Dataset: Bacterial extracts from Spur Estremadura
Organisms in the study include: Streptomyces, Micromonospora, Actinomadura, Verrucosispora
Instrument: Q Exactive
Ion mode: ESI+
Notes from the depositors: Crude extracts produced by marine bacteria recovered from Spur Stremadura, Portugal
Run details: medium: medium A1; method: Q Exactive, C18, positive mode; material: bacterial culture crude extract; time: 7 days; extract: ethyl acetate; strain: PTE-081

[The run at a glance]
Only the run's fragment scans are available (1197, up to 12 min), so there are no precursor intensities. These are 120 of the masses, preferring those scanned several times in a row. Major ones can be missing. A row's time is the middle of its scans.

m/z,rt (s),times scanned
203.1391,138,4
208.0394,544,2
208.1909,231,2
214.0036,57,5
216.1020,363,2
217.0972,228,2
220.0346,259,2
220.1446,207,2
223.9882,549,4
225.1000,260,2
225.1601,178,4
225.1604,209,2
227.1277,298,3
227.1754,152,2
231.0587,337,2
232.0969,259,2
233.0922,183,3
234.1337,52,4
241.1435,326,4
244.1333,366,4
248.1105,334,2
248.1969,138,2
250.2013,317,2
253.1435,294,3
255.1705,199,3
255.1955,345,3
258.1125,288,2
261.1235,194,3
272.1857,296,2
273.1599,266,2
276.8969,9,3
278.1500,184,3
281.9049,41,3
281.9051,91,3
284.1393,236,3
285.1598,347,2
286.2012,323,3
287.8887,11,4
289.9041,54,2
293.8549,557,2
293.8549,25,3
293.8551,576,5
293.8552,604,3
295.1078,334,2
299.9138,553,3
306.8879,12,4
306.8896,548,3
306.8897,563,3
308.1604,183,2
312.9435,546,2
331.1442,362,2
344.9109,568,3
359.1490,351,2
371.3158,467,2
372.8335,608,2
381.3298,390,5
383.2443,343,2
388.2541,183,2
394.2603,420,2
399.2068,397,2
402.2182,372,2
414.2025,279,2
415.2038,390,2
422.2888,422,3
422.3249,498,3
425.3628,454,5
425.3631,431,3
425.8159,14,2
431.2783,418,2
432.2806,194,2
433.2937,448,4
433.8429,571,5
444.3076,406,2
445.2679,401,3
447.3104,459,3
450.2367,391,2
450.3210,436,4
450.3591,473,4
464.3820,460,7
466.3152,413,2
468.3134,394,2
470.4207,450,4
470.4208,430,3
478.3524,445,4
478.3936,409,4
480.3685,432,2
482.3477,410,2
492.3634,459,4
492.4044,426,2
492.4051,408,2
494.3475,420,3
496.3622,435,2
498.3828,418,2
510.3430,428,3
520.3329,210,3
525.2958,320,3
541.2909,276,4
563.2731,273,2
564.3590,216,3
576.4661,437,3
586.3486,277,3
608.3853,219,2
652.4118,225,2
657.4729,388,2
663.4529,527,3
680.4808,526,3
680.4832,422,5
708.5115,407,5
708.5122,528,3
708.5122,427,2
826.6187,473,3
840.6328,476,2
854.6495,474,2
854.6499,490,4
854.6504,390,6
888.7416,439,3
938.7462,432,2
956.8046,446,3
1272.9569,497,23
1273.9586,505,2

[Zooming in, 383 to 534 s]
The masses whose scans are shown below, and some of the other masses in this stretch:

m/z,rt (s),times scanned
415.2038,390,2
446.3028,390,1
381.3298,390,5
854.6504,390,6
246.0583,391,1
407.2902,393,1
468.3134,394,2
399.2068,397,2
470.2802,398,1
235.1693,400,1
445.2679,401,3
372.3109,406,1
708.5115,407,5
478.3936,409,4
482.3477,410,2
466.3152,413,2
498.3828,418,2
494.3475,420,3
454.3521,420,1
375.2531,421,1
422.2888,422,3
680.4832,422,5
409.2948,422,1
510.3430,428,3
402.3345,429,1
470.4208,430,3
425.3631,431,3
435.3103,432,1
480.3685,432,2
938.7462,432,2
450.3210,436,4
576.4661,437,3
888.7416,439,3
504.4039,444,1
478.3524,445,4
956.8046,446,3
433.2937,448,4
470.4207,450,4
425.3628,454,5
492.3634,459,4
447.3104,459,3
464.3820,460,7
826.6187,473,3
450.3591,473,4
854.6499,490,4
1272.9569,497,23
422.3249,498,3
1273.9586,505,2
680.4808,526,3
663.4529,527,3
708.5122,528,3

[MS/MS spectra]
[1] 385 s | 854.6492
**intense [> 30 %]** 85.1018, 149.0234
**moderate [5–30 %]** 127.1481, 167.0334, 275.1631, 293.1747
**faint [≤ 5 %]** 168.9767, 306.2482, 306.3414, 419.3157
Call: [2M+NH4]+ of C26H42O4; a weak lead is Diisononyl phthalate, CC(C)CCCCCCOC(=O)c1ccccc1C(=O)OCCCCCCC(C)C or something close to it. Estimated probability 0.53. Class: Benzene and substituted derivatives. Another ion of the same compound would help confirm this.
Assigned peaks:
293.1747 C17H25O4+
167.0334 C8H7O4+
149.0234 C8H5O3+
127.1481 C9H19+
85.1018 C6H13+

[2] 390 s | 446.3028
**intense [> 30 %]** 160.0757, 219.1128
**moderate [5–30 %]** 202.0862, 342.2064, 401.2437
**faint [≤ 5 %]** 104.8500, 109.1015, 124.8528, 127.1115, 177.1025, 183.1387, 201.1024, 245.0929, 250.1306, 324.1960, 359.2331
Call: Ranked ion formulas (unconfirmed): C25H40N3O4+ 0.09.

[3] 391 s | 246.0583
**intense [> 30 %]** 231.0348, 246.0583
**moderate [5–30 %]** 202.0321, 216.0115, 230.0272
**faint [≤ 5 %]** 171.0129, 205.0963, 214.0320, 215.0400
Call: C13H12NO2S+; most likely C13H11NO2S as [M+H]+. No structure assigned. Estimated probability 0.82.
Assigned peaks:
246.0583 precursor
231.0348 C12H9NO2S+•
230.0272 C12H8NO2S+
216.0115 C11H6NO2S+
214.0320 C12H8NOS+
202.0321 C11H8NOS+

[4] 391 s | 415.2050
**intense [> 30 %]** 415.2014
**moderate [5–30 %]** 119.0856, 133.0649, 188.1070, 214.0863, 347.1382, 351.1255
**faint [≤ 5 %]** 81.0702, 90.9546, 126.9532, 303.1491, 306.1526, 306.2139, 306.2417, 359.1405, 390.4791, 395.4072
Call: Low-mass fragments fit 119.0856 C9H11+, 81.0702 C6H9+.

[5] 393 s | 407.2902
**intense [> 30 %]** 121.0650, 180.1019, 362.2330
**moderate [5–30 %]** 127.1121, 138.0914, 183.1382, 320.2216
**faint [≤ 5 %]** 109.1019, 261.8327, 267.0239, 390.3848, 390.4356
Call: Ion formula probably C23H39N2O4+. Estimated probability 0.86.
Assigned peaks:
362.2330 C21H32NO4+
320.2216 C19H30NO3+
183.1382 C11H19O2+
180.1019 C10H14NO2+
138.0914 C8H12NO+
127.1121 C8H15O+
121.0650 C8H9O+
109.1019 C8H13+

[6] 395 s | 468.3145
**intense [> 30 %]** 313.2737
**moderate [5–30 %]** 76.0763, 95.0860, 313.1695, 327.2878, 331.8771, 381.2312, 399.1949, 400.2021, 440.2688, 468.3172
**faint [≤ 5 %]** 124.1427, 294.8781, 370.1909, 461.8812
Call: Low-mass fragments fit 95.0860 C7H11+, 76.0763 C3H10NO+.

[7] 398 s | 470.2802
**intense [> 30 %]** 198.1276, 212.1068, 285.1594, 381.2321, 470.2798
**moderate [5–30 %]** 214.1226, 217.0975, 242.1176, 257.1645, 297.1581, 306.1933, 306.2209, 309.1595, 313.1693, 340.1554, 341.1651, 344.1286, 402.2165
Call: Ion formula probably C30H36N3O2+. Estimated probability 0.79.
Assigned peaks:
470.2798 precursor
402.2165 C25H28N3O2+
381.2321 C27H29N2+
341.1651 C23H21N2O+
313.1693 C22H21N2+
309.1595 C19H21N2O2+
306.2209 C22H28N+
285.1594 C17H21N2O2+
257.1645 C16H21N2O+
242.1176 C15H16NO2+
217.0975 C12H13N2O2+
214.1226 C14H16NO+
212.1068 C14H14NO+
198.1276 C14H16N+

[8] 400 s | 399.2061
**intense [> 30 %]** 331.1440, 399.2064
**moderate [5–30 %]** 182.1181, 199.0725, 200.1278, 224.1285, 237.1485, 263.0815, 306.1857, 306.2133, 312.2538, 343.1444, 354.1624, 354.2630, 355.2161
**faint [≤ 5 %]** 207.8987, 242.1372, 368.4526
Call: Losses from the precursor: C4H8 to 343.1444, C5H8 to 331.1440.

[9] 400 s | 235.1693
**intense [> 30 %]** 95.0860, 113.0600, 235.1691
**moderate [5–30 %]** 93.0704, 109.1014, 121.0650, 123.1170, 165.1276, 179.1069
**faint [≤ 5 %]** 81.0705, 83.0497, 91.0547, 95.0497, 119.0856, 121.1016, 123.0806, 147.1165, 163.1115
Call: The ion is C15H23O2+. Estimated probability 1.00. Class: Prenol lipids.
Assigned peaks:
235.1691 precursor
179.1069 C11H15O2+
165.1276 C11H17O+
123.1170 C9H15+
121.0650 C8H9O+
113.0600 C6H9O2+
109.1014 C8H13+
95.0860 C7H11+
93.0704 C7H9+
83.0497 C5H7O+

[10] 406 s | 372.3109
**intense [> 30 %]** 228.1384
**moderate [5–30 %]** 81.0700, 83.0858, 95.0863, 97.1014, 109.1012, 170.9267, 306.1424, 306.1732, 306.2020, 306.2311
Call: Ion formula probably C21H42NO4+. Some main peaks are unassigned, so the spectrum may be mixed.

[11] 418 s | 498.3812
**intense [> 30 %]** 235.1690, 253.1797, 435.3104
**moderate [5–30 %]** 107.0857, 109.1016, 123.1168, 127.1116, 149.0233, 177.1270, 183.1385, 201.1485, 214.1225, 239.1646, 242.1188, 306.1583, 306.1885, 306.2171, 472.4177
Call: Low-mass fragments fit 123.1168 C9H15+, 109.1016 C8H13+, 107.0857 C8H11+. Ranked ion formulas (unconfirmed): C28H52NO6+ 0.31.

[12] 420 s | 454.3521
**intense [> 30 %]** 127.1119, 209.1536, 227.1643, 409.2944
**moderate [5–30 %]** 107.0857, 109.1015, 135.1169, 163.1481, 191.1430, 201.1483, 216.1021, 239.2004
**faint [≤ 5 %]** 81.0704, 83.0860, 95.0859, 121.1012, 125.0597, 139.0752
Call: Ion formula probably C26H48NO5+. Estimated probability 0.86.
Assigned peaks:
409.2944 C24H41O5+
239.2004 C15H27O2+
227.1643 C13H23O3+
216.1021 C13H14NO2+
209.1536 C13H21O2+
201.1483 C11H21O3+
191.1430 C13H19O+
163.1481 C12H19+
135.1169 C10H15+
127.1119 C8H15O+
121.1012 C9H13+
109.1015 C8H13+
107.0857 C8H11+
83.0860 C6H11+

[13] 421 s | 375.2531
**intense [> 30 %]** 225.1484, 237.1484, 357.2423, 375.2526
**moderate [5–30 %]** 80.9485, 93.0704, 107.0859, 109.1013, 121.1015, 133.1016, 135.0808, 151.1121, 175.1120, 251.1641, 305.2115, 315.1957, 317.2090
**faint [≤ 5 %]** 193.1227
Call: The ion is C23H35O4+. Estimated probability 0.99.
Assigned peaks:
375.2526 precursor
357.2423 C23H33O3+
315.1957 C20H27O3+
305.2115 C19H29O3+
251.1641 C15H23O3+
237.1484 C14H21O3+
225.1484 C13H21O3+
193.1227 C12H17O2+
175.1120 C12H15O+
151.1121 C10H15O+
135.0808 C9H11O+
133.1016 C10H13+
121.1015 C9H13+
109.1013 C8H13+
107.0859 C8H11+
93.0704 C7H9+

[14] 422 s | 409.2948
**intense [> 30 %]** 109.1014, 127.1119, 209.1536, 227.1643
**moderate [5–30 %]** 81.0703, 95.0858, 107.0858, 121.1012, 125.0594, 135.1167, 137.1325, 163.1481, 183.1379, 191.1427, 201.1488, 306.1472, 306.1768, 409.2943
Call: Ion formula probably C24H41O5+. Estimated probability 0.74.
Assigned peaks:
409.2943 precursor
227.1643 C13H23O3+
209.1536 C13H21O2+
201.1488 C11H21O3+
191.1427 C13H19O+
183.1379 C11H19O2+
163.1481 C12H19+
137.1325 C10H17+
135.1167 C10H15+
127.1119 C8H15O+
125.0594 C7H9O2+
121.1012 C9H13+
109.1014 C8H13+
107.0858 C8H11+
95.0858 C7H11+
81.0703 C6H9+

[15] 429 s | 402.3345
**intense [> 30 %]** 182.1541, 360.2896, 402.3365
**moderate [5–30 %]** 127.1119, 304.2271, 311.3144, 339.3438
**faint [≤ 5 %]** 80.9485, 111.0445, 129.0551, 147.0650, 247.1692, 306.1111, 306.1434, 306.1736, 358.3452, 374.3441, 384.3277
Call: Ion formula probably C24H45NNaO2+. Another ion of the same compound would help confirm this. Estimated probability 0.67.
Assigned peaks:
402.3365 precursor
360.2896 C21H39NNaO2+
182.1541 C11H20NO+
127.1119 C8H15O+
111.0445 C6H7O2+

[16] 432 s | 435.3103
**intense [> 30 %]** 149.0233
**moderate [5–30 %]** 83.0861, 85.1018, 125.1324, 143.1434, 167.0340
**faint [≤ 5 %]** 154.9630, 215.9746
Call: Ion formula probably C26H43O5+. Another ion of the same compound would help confirm this. Estimated probability 0.56.
Assigned peaks:
167.0340 C8H7O4+
149.0233 C8H5O3+
143.1434 C9H19O+
125.1324 C9H17+
85.1018 C6H13+
83.0861 C6H11+

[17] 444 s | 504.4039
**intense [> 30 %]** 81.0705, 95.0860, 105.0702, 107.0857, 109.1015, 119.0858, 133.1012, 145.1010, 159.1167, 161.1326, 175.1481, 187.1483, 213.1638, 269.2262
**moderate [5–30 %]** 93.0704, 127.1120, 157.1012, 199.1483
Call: Ion formula probably C31H54NO4+. Estimated probability 0.82.
Assigned peaks:
269.2262 C20H29+
213.1638 C16H21+
199.1483 C15H19+
187.1483 C14H19+
175.1481 C13H19+
161.1326 C12H17+
159.1167 C12H15+
157.1012 C12H13+
145.1010 C11H13+
133.1012 C10H13+
127.1120 C8H15O+
119.0858 C9H11+
109.1015 C8H13+
107.0857 C8H11+
105.0702 C8H9+
95.0860 C7H11+
93.0704 C7H9+
81.0705 C6H9+

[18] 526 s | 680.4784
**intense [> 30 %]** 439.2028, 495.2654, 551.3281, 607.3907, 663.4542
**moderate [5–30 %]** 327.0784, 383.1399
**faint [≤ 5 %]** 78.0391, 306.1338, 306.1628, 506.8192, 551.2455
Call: Tris(2,4-di-tert-butylphenyl)phosphate, CC(C)(C)c1ccc(OP(=O)(Oc2ccc(C(C)(C)C)cc2C(C)(C)C)Oc2ccc(C(C)(C)C)cc2C(C)(C)C)c(C(C)(C)C)c1 or a close isomer (C42H63O4P, [M+NH4]+). Estimated probability 0.92. Class: Organic phosphoric acids and derivatives.
Ranked candidates for C42H63O4P [M+NH4]+:
42% Tris(2,4-di-tert-butylphenyl)phosphate, CC(C)(C)c1ccc(OP(=O)(Oc2ccc(C(C)(C)C)cc2C(C)(C)C)Oc2ccc(C(C)(C)C)cc2C(C)(C)C)c(C(C)(C)C)c1
58% something else
Assigned peaks:
663.4542 C42H64O4P+
607.3907 C38H56O4P+
551.3281 C34H48O4P+
495.2654 C30H40O4P+
439.2028 C26H32O4P+
383.1399 C22H24O4P+
327.0784 C18H16O4P+

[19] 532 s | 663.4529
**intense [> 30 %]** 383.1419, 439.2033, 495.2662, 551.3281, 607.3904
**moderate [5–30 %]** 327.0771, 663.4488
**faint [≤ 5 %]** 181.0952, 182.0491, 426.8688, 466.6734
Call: Comes out with scan 18, and the two masses fit one molecule, C42H63O4P, as [M+NH4]+ there and [M+H]+ here. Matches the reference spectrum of Tris(2,4-di-tert-butylphenyl)phosphate. Formula C42H63O4P, ion [M+H]+, structure CC(C)(C)c1ccc(OP(=O)(Oc2ccc(C(C)(C)C)cc2C(C)(C)C)Oc2ccc(C(C)(C)C)cc2C(C)(C)C)c(C(C)(C)C)c1.
Assigned peaks:
663.4488 precursor
607.3904 C38H56O4P+
551.3281 C34H48O4P+
495.2662 C30H40O4P+
439.2033 C26H32O4P+
383.1419 C22H24O4P+

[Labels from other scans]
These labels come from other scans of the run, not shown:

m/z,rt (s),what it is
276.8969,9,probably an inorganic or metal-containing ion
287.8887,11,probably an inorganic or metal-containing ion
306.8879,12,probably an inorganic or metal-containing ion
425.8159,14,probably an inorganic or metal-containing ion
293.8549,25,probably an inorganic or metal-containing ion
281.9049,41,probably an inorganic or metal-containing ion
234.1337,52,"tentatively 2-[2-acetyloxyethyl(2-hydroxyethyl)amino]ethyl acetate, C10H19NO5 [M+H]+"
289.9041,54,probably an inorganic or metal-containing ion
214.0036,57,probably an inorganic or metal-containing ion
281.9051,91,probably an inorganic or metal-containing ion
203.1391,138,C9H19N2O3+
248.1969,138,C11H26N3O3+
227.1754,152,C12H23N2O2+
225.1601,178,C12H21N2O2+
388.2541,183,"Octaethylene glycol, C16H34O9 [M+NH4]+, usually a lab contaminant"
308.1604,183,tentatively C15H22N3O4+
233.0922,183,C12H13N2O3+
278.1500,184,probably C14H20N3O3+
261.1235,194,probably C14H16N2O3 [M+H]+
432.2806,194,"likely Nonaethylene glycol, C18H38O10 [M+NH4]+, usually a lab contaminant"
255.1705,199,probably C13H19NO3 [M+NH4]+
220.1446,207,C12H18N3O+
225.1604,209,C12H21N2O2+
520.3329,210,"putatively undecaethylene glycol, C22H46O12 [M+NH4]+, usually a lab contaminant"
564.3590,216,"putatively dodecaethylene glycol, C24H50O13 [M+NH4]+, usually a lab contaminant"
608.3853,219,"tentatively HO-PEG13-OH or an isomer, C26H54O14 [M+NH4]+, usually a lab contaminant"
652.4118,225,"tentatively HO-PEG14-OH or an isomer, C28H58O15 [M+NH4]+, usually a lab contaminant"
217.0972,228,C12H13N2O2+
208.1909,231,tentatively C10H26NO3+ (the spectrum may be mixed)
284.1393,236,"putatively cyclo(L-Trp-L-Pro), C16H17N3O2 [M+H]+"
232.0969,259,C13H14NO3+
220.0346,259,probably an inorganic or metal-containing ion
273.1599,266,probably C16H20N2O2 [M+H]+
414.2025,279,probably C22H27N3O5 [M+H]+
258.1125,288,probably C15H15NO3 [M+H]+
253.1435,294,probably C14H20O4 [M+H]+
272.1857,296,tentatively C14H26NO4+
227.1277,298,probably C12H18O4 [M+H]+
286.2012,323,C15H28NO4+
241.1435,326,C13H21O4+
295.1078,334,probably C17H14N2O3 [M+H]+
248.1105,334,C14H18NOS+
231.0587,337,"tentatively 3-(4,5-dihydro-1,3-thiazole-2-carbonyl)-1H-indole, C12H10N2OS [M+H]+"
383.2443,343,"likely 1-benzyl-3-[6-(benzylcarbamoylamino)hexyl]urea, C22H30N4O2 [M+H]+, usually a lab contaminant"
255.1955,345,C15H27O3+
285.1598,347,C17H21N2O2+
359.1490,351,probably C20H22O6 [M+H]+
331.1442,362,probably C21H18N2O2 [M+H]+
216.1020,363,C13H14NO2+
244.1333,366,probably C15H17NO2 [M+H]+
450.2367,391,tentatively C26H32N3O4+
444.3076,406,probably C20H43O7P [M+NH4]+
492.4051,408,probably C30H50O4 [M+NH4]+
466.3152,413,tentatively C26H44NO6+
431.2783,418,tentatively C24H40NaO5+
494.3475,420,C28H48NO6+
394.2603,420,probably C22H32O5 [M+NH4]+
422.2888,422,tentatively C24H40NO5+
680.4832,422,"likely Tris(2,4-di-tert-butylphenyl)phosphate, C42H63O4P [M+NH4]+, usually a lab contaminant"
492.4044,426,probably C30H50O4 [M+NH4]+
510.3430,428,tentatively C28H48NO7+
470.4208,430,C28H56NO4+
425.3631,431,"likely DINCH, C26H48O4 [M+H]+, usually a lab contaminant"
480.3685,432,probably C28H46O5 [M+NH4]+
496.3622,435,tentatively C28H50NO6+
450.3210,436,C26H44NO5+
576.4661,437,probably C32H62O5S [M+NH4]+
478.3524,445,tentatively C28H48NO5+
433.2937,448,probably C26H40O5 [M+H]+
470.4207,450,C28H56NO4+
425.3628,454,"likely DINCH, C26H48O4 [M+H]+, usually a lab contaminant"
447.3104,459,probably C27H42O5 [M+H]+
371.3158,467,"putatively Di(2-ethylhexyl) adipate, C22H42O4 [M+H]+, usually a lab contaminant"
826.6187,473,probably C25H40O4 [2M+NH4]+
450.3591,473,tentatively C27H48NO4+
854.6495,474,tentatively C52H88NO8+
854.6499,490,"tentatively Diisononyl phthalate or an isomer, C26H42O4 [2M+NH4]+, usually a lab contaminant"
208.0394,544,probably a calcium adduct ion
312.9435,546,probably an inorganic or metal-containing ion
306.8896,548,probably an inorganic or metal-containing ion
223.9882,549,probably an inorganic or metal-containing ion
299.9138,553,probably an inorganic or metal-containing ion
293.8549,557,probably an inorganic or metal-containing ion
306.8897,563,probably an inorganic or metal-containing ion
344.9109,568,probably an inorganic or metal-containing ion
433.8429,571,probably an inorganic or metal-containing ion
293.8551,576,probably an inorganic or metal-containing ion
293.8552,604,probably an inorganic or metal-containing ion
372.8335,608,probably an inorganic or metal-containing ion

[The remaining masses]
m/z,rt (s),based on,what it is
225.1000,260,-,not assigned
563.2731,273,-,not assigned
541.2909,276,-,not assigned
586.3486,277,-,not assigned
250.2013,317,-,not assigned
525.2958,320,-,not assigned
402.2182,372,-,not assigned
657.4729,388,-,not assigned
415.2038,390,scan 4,not assigned
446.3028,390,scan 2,not assigned
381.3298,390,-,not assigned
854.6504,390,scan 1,"tentatively Diisononyl phthalate or an isomer, C26H42O4 [2M+NH4]+, usually a lab contaminant"
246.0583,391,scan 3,probably C13H11NO2S [M+H]+
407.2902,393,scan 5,tentatively C23H39N2O4+
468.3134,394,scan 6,not assigned
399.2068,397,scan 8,not assigned
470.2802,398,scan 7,tentatively C30H36N3O2+
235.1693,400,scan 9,C15H23O2+
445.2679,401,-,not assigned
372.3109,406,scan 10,tentatively C21H42NO4+ (the spectrum may be mixed)
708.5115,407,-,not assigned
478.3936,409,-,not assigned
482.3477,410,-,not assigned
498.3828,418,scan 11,not assigned
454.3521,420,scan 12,tentatively C26H48NO5+
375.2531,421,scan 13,C23H35O4+
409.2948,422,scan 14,tentatively C24H41O5+
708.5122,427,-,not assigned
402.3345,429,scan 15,tentatively C24H45NNaO2+
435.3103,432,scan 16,tentatively C26H43O5+
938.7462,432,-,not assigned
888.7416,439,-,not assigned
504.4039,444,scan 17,tentatively C31H54NO4+
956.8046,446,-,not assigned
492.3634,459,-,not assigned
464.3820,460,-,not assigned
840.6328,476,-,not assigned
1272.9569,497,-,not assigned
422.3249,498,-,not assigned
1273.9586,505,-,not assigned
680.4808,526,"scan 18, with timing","probably [M+NH4]+ of the molecule that gives 663.4529 (putatively Tris(2,4-di-tert-butylphenyl)phosphate), usually a lab contaminant"
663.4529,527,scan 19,"putatively Tris(2,4-di-tert-butylphenyl)phosphate, C42H63O4P [M+H]+, usually a lab contaminant"
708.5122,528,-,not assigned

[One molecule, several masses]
- At 527 s, 2 masses probably come from one molecule, putatively Tris(2,4-di-tert-butylphenyl)phosphate (C42H63O4P), usually a lab contaminant: 663.4529 [M+H]+ and 680.4808 [M+NH4]+.